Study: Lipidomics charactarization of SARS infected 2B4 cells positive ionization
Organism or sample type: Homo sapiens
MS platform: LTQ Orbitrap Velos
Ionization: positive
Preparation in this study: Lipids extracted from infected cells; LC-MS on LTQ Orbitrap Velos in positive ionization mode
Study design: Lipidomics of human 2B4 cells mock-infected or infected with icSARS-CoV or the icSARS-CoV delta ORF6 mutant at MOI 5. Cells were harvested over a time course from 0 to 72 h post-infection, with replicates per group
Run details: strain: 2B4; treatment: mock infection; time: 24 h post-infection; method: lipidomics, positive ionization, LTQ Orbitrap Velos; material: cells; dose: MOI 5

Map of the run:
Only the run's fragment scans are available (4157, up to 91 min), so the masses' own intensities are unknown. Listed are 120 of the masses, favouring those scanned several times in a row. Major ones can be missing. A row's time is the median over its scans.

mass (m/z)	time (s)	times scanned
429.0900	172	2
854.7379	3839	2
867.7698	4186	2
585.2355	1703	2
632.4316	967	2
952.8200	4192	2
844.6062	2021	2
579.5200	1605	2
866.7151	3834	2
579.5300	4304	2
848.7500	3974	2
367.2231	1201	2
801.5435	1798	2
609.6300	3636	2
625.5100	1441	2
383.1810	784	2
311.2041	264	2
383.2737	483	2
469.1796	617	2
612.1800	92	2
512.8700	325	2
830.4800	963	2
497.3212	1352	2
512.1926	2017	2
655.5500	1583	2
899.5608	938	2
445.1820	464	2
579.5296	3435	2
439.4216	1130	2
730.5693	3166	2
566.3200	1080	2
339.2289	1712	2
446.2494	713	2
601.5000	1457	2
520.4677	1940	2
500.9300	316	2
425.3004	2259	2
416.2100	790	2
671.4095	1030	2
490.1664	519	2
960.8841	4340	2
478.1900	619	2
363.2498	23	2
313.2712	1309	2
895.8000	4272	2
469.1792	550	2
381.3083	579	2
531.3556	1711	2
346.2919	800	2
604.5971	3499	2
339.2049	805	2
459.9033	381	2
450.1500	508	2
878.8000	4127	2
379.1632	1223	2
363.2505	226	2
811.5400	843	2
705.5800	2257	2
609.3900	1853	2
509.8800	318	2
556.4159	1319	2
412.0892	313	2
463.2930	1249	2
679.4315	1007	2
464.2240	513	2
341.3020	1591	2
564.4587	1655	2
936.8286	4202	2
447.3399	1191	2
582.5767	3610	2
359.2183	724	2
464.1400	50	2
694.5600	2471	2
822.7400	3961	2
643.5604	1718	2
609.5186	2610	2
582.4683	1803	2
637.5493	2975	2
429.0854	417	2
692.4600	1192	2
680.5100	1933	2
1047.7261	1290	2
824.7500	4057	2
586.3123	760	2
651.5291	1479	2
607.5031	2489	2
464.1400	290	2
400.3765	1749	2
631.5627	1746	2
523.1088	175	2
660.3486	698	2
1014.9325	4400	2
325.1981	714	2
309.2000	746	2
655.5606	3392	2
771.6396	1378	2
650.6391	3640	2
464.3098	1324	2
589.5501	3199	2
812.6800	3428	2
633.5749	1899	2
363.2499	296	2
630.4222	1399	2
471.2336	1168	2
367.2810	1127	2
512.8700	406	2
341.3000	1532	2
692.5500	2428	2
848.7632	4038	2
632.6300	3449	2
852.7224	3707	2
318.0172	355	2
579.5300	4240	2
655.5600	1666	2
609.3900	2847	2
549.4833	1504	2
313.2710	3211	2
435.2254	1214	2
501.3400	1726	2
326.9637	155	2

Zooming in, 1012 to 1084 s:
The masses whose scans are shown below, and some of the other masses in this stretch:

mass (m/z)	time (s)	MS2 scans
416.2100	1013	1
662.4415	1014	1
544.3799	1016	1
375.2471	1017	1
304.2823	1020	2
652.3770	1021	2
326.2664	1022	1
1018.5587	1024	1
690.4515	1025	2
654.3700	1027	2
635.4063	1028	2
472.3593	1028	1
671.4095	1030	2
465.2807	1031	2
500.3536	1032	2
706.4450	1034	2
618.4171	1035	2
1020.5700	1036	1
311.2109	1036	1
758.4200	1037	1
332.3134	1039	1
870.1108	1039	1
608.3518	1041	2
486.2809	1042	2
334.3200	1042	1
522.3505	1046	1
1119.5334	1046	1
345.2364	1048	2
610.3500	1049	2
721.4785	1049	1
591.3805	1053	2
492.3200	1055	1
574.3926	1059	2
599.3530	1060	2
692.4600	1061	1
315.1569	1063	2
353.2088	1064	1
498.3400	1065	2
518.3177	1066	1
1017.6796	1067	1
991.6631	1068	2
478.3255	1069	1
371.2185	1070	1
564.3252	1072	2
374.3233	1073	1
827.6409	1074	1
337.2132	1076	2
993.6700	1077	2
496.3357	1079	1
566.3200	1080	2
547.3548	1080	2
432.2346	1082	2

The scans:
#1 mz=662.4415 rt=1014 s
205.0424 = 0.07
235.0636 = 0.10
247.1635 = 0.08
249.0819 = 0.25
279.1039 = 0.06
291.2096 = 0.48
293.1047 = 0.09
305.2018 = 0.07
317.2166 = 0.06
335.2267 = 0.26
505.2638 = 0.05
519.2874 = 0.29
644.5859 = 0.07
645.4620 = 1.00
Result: Composition C34H64NO11+; not identified further. A better scan would help confirm this. Much of the strong signal is not assigned to this ion.

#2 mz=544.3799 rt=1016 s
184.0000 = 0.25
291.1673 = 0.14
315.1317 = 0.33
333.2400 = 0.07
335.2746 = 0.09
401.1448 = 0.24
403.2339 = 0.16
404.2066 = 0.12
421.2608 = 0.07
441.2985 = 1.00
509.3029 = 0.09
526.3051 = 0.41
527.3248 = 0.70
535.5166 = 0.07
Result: Ion formula probably C29H54NO8+. A better scan would help confirm this.

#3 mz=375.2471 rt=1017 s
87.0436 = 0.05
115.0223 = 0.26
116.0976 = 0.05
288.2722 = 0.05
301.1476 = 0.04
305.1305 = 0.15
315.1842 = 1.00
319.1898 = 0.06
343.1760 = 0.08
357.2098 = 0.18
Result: Ion formula probably C21H36NaO4+. This ion alone may not settle the call. Much of the strong signal is not assigned to this ion.

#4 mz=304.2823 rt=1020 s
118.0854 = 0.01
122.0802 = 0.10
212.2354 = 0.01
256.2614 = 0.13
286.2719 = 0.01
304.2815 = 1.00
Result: [M+H]+ of C17H37NO3; a weak lead is N,N-bis(2-hydroxyethyl)tridecan-1-amine oxide, CCCCCCCCCCCCC[N+]([O-])(CCO)CCO or something close to it. Class: Organonitrogen compounds.
Fragment ions: 304.2815: C17H38NO3+ (precursor); 286.2719: C17H36NO2+ loss of H2O; 256.2614: C16H34NO+ loss of CH4O2; 212.2354: C14H30N+ loss of C3H8O3; 122.0802: C4H12NO3+ loss of C13H26; 118.0854: C5H12NO2+ loss of C12H26O
Structure candidates for C17H37NO3 [M+H]+, most likely first: N,N-bis(2-hydroxyethyl)tridecan-1-amine oxide, CCCCCCCCCCCCC[N+]([O-])(CCO)CCO 39%; something else 61%

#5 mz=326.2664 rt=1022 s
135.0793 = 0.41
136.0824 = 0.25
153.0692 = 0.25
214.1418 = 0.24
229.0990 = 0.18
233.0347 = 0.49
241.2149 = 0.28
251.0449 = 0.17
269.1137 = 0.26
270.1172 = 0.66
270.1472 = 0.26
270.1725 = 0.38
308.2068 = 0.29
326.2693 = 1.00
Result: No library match. Formula: undetermined.

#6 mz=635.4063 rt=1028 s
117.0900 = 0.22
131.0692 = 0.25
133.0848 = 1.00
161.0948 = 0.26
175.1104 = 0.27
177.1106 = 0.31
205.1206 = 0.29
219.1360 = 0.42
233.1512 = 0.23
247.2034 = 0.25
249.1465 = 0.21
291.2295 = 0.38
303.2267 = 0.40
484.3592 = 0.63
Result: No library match. Tentative formulas, best first: C31H59N2O11+, score 0.33. Fragments with one fitting formula: 133.0848 C6H13O3+, 131.0692 C6H11O3+, 117.0900 C6H13O2+. Possible markers: 133.0848 (polyethylene glycol unit).

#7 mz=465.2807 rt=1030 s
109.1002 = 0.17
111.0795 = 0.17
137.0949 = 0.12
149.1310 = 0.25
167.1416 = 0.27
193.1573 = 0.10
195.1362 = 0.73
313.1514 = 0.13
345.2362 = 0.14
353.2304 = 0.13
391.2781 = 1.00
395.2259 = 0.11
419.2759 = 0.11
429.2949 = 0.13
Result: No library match. Formula: undetermined. Mass differences fit CH2O2 to 419.2759. Fragments with one fitting formula: 167.1416 C11H19O+, 149.1310 C11H17+, 137.0949 C9H13O+, 111.0795 C7H11O+, 109.1002 C8H13+.

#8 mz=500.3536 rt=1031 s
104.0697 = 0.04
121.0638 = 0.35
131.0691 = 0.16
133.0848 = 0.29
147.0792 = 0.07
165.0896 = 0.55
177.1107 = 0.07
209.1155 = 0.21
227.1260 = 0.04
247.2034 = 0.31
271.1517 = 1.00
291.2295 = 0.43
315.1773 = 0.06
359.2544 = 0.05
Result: [M+NH4]+ of C27H46O7; a weak lead is CCCCCCCCCc1ccc(OCCOCCOCCOCCOCCC(=O)OC)cc1 or something close to it.
Fragment ions: 315.1773: C16H27O6+ loss of C11H23NO; 291.2295: C19H31O2+; 271.1517: C14H23O5+; 247.2034: C17H27O+; 227.1260: C12H19O4+; 209.1155: C12H17O3+; 165.0896: C10H13O2+; 147.0792: C10H11O+; 131.0691: C6H11O3+; 121.0638: C8H9O+
Structure candidates for C27H46O7 [M+NH4]+, most likely first: CCCCCCCCCc1ccc(OCCOCCOCCOCCOCCC(=O)OC)cc1 41%; CCCCCCCCCc1ccc(OCCOCCOCCOCCOCCCC(=O)O)cc1 4%; something else 55%

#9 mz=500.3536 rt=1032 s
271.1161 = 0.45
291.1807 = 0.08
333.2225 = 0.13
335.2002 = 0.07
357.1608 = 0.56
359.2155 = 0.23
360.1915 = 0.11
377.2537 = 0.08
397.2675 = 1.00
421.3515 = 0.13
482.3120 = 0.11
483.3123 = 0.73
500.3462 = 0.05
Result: Composition C27H50NO7+; not identified further. A better scan would help confirm this. Much of the strong signal is not assigned to this ion.

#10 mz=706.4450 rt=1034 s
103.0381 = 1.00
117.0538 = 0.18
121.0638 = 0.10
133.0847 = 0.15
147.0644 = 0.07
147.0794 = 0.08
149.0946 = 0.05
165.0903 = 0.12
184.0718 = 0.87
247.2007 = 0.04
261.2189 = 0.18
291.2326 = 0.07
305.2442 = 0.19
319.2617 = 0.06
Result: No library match. Formula: undetermined. Fragments with one fitting formula: 165.0903 C10H13O2+, 133.0847 C6H13O3+, 121.0638 C8H9O+, 117.0538 C5H9O3+, 103.0381 C4H7O3+.

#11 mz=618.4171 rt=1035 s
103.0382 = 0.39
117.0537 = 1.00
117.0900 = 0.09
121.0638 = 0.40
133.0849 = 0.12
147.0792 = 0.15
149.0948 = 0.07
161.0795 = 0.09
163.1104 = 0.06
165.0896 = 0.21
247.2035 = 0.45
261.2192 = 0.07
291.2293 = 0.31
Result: [M+NH4]+ of C32H56O10; a weak lead is CCCCCCCCCc1ccc(OCCOCCOCCOCCOCCOCCOCCOCC(=O)OC)cc1 or something close to it.
Fragment ions: 291.2293: C19H31O2+; 261.2192: C18H29O+; 247.2035: C17H27O+; 165.0896: C10H13O2+; 163.1104: C11H15O+; 161.0795: C7H13O4+; 149.0948: C10H13O+; 147.0792: C10H11O+; 133.0849: C6H13O3+; 121.0638: C8H9O+; 117.0900: C6H13O2+; 117.0537: C5H9O3+; 103.0382: C4H7O3+
Structure candidates for C32H56O10 [M+NH4]+, most likely first: CCCCCCCCCc1ccc(OCCOCCOCCOCCOCCOCCOCCOCC(=O)OC)cc1 35%; CCCCCCCCCc1ccc(OCCOCCOCCOCCOCCOCCOCCOCCC(=O)O)cc1 23%; something else 42%

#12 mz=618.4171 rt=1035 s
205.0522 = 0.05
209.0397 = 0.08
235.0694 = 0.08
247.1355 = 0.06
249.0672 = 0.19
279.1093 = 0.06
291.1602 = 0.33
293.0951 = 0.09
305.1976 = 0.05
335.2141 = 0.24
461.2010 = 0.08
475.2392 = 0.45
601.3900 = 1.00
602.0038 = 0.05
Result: Ion formula probably C32H60NO10+. A better scan would help confirm this.
Fragment ions: 601.3900: C32H57O10+ loss of NH3; 291.1602: C20H21NO+•

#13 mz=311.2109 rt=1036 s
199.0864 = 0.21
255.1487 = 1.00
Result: Likely formula C18H31O2P ([M+H]+, ion C18H32O2P+).
Fragment ions: 255.1487: C14H24O2P+ loss of C4H8; 199.0864: C10H16O2P+ loss of C8H16
Structure candidates for C18H31O2P [M+H]+, most likely first: CC(C)(C)c1cc(C(C)(C)C)c(OPO)c(C(C)(C)C)c1 (in silico) 15%; something else 85%

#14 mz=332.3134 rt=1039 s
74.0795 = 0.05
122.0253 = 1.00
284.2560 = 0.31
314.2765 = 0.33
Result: Ion formula probably C19H42NO3+. A better scan would help confirm this.

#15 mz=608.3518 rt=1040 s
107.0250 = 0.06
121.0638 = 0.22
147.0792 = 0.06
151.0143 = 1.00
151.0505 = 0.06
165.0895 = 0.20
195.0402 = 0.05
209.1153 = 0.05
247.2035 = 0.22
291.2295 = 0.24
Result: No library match. Tentative formulas, best first: C29H55NO10P+, score 0.43. Fragments with one fitting formula: 121.0638 C8H9O+.

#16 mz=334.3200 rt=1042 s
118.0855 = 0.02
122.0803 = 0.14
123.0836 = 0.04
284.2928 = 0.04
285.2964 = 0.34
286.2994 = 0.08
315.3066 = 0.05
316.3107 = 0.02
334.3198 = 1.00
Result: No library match. Formula: undetermined. Fragments with one fitting formula: 122.0803 C4H12NO3+, 118.0855 C5H12NO2+.

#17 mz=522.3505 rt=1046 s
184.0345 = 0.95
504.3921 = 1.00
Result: Ion formula probably C26H53NO7P+.

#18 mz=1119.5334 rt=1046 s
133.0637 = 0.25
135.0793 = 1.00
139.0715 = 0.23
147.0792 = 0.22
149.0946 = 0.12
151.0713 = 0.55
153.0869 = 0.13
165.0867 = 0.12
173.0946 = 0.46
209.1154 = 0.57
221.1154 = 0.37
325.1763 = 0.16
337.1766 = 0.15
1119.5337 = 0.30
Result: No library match. Formula: undetermined. Fragments with one fitting formula: 135.0793 C9H11O+.

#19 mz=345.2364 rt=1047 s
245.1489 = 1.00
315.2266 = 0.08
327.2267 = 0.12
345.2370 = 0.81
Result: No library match. Tentative formulas, best first: C20H34NaO3+, score 0.48. Mass differences fit H2O to 327.2267.

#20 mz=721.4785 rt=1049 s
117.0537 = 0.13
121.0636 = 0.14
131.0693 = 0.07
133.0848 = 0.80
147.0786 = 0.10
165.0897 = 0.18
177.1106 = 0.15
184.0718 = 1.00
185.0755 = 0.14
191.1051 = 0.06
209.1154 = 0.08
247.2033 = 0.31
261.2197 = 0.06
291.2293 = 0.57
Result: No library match. Formula: undetermined. Fragments with one fitting formula: 133.0848 C6H13O3+, 131.0693 C6H11O3+, 121.0636 C8H9O+, 117.0537 C5H9O3+. Possible markers: 133.0848 (polyethylene glycol unit).

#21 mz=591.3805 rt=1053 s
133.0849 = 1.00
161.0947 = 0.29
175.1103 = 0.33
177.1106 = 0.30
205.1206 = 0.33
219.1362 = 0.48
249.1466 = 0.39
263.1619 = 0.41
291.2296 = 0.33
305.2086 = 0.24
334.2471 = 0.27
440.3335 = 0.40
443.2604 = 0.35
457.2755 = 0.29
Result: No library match. Tentative formulas, best first: C29H55N2O10+, score 0.51; C32H56NaO8+, score 0.09. The first would be C29H51NO10 as [M+NH4]+. Under C29H55N2O10+: fragment formulas: 457.2755 C24H41O8+, 443.2604 C23H39O8+, 440.3335 C25H46NO5+, 305.2086 C19H29O3+, 291.2296 C19H31O2+, 263.1619 C16H23O3+, 249.1466 C15H21O3+, 219.1362 C14H19O2+, 205.1206 C13H17O2+, 177.1106 C8H17O4+, 175.1103 C12H15O+, 161.0947 C11H13O+, 133.0849 C6H13O3+.

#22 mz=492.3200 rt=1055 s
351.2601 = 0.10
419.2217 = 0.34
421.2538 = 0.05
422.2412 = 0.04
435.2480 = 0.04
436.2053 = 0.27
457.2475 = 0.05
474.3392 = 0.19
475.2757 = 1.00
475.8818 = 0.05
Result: Ion formula probably C28H47NO4P+. A better scan would help confirm this. Much of the strong signal is not assigned to this ion.

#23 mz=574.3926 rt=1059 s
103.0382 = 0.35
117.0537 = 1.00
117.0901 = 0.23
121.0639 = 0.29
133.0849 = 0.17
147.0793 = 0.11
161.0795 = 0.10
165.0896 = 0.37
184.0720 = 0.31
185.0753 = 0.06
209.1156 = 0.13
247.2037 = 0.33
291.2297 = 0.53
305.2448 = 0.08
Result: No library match. Formula: undetermined. Fragments with one fitting formula: 133.0849 C6H13O3+, 121.0639 C8H9O+, 117.0901 C6H13O2+, 117.0537 C5H9O3+, 103.0382 C4H7O3+. Possible markers: 133.0849 (polyethylene glycol unit).

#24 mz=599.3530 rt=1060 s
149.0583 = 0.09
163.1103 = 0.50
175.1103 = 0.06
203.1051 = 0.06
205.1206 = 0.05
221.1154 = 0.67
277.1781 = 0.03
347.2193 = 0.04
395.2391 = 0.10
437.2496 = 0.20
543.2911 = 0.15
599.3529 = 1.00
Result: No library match. Tentative formulas, best first: C35H51O8+, score 0.80. The first would be C35H50O8 as [M+H]+. Under C35H51O8+: fragments: 543.2911 C31H43O8+, 437.2496 C24H37O7+, 395.2391 C22H35O6+, 347.2193 C21H31O4+, 277.1781 C17H25O3+, 221.1154 C13H17O3+, 205.1206 C13H17O2+, 203.1051 C13H15O2+, 175.1103 C12H15O+, 163.1103 C11H15O+, 149.0583 C9H9O2+. Mass differences fit C4H8 to 543.2911.

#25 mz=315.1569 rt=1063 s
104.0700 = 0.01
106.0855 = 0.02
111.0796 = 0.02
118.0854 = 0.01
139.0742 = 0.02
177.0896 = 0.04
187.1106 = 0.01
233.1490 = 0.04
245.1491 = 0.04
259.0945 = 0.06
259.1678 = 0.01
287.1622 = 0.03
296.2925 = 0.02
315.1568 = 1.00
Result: Ion formula probably C19H23O4+. A better scan would help confirm this.
Fragment ions: 315.1568: C19H23O4+ (precursor); 287.1622: C18H23O3+ loss of CO; 259.1678: C17H23O2+ loss of C2O2; 259.0945: C15H15O4+ loss of C4H8; 187.1106: C13H15O+ loss of C6H8O3; 177.0896: C11H13O2+ loss of C8H10O2; 139.0742: C8H11O2+ loss of C11H12O2; 111.0796: C7H11O+

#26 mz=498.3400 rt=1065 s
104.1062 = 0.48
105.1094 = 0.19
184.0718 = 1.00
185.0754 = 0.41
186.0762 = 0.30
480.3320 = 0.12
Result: Ion formula probably C24H51NO7P+. What was isolated is the M+2 isotope of that ion.

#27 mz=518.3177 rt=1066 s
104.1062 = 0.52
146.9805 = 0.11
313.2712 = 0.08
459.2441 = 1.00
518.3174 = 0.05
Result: Probably LPC 16:0, C24H50NO7P, as [M+Na]+.
Fragment ions: 518.3174: C24H50NNaO7P+ (precursor); 459.2441: C21H41NaO7P+ loss of C3H9N; 313.2712: C19H37O3+; 146.9805: C2H5NaO4P+; 104.1062: C5H14NO+

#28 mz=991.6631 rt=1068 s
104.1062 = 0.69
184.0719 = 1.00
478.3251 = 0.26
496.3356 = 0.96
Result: Comes out with scan 27, and together they fit one molecule, C24H50NO7P, as [M+Na]+ there and [2M+H]+ here. That would make the ion C48H101N2O14P2+.
Fragment ions: 496.3356: C24H51NO7P+; 478.3251: C24H49NO6P+; 184.0719: C5H15NO4P+; 104.1062: C5H14NO+

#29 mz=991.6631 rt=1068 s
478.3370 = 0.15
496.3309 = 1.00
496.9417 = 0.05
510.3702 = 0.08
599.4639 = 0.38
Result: Comes out with scan 27, and together they fit one molecule, C24H50NO7P, as [M+Na]+ there and [2M+H]+ here. The ion is then C48H101N2O14P2+.
Fragment ions: 599.4639: C30H69N2O5P2+; 510.3702: C36H48NO+

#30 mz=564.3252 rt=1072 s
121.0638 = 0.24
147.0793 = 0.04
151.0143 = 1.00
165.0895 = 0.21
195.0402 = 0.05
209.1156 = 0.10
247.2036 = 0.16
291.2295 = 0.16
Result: Ion formula probably C25H52NNaO9P+. This ion alone may not settle the call.
Fragment ions: 291.2295: C19H31O2+; 247.2036: C17H27O+; 209.1156: C12H17O3+; 165.0895: C10H13O2+; 147.0793: C10H11O+; 121.0638: C8H9O+

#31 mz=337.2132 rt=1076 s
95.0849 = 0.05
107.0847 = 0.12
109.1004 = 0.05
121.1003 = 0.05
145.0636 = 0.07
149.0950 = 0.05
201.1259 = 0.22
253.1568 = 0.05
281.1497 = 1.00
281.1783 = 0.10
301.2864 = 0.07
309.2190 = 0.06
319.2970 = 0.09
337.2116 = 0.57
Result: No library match. Formula: undetermined. Fragments with one fitting formula: 121.1003 C9H13+, 107.0847 C8H11+, 95.0849 C7H11+.

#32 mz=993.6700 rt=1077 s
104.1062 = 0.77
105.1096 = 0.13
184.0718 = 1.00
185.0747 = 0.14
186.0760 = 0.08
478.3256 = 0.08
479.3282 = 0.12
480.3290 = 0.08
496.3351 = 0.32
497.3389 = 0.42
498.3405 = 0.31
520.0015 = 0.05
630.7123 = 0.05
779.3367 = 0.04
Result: Ion formula probably C48H101N2O14P2+. What was isolated is the M+2 isotope of that ion.

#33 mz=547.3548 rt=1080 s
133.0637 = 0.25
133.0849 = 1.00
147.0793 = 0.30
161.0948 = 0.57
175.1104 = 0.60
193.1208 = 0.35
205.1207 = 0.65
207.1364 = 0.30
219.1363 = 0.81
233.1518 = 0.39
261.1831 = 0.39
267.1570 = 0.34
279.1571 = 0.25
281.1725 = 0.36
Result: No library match. Tentative formulas, best first: C27H51N2O9+, score 0.36. Fragments with one fitting formula: 133.0849 C6H13O3+. Possible markers: 133.0849 (polyethylene glycol unit).

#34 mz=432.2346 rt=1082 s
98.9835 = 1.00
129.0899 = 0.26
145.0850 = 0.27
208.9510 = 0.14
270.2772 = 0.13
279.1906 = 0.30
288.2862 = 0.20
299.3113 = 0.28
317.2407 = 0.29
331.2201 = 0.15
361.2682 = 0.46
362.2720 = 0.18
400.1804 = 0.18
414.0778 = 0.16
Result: Ion formula probably C24H34NO6+. A better scan would help confirm this.

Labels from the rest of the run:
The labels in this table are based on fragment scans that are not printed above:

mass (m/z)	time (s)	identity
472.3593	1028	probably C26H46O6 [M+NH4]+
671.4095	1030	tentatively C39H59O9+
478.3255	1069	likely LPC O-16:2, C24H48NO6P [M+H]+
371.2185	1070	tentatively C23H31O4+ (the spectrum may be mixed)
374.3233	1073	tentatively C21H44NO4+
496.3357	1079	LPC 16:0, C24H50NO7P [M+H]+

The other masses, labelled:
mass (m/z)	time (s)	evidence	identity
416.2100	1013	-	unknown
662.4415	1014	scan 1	probably C34H64NO11+ (the spectrum may be mixed)
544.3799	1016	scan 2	tentatively C29H54NO8+, in a PEG-type series, so probably a contaminant
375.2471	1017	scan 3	tentatively C21H36NaO4+ (the spectrum may be mixed)
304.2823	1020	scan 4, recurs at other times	tentatively N,N-bis(2-hydroxyethyl)tridecan-1-amine oxide or an isomer, C17H37NO3 [M+H]+, usually a lab contaminant (perhaps background, or a peak's tail)
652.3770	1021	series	likely an ethoxylated polymer, in a series with steps of C2H4O
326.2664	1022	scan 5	unknown
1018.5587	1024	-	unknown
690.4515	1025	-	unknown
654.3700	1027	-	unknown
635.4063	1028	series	likely an ethoxylated polymer, in a series with steps of C2H4O
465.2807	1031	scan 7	unknown
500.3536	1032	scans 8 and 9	tentatively CCCCCCCCCc1ccc(OCCOCCOCCOCCOCCC(=O)OC)cc1 or an isomer, C27H46O7 [M+NH4]+, usually a lab contaminant
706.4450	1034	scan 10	unknown
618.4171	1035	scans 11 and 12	tentatively CCCCCCCCCc1ccc(OCCOCCOCCOCCOCCOCCOCCOCC(=O)OC)cc1 or an isomer, C32H56O10 [M+NH4]+, usually a lab contaminant
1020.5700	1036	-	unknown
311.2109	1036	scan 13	probably C18H31O2P [M+H]+
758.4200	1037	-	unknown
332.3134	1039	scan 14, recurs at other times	tentatively C19H42NO3+ (perhaps background, or a peak's tail)
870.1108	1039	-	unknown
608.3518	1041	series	likely an ethoxylated polymer, in a series with steps of C2H4O
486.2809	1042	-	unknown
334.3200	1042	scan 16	unknown
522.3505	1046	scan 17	tentatively C26H53NO7P+
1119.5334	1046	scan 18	unknown
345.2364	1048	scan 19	unknown
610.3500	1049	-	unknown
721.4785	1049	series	likely an ethoxylated polymer, in a series with steps of C2H4O
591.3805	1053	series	likely an ethoxylated polymer, in a series with steps of C2H4O
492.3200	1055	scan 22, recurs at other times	tentatively C28H47NO4P+ (the spectrum may be mixed) (perhaps background, or a peak's tail)
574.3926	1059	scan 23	unknown
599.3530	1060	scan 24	unknown
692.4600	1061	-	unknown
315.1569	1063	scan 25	tentatively C19H23O4+
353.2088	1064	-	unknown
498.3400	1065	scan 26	perhaps an isotope peak of C24H51NO7P+
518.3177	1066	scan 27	likely LPC 16:0, C24H50NO7P [M+Na]+
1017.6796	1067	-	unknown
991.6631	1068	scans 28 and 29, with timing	probably [2M+H]+ of the molecule that gives 518.3177 (likely LPC 16:0)
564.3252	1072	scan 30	tentatively C25H52NNaO9P+, in a PEG-type series, so probably a contaminant
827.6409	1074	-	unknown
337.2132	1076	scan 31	unknown
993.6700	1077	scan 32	perhaps an isotope peak of C48H101N2O14P2+
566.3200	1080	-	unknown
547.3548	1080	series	likely an ethoxylated polymer, in a series with steps of C2H4O
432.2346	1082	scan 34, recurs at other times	tentatively C24H34NO6+ (perhaps background, or a peak's tail)

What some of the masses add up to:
- At 1066 s, 2 masses probably come from one molecule, likely LPC 16:0 (C24H50NO7P): 518.3177 [M+Na]+ and 991.6631 [2M+H]+.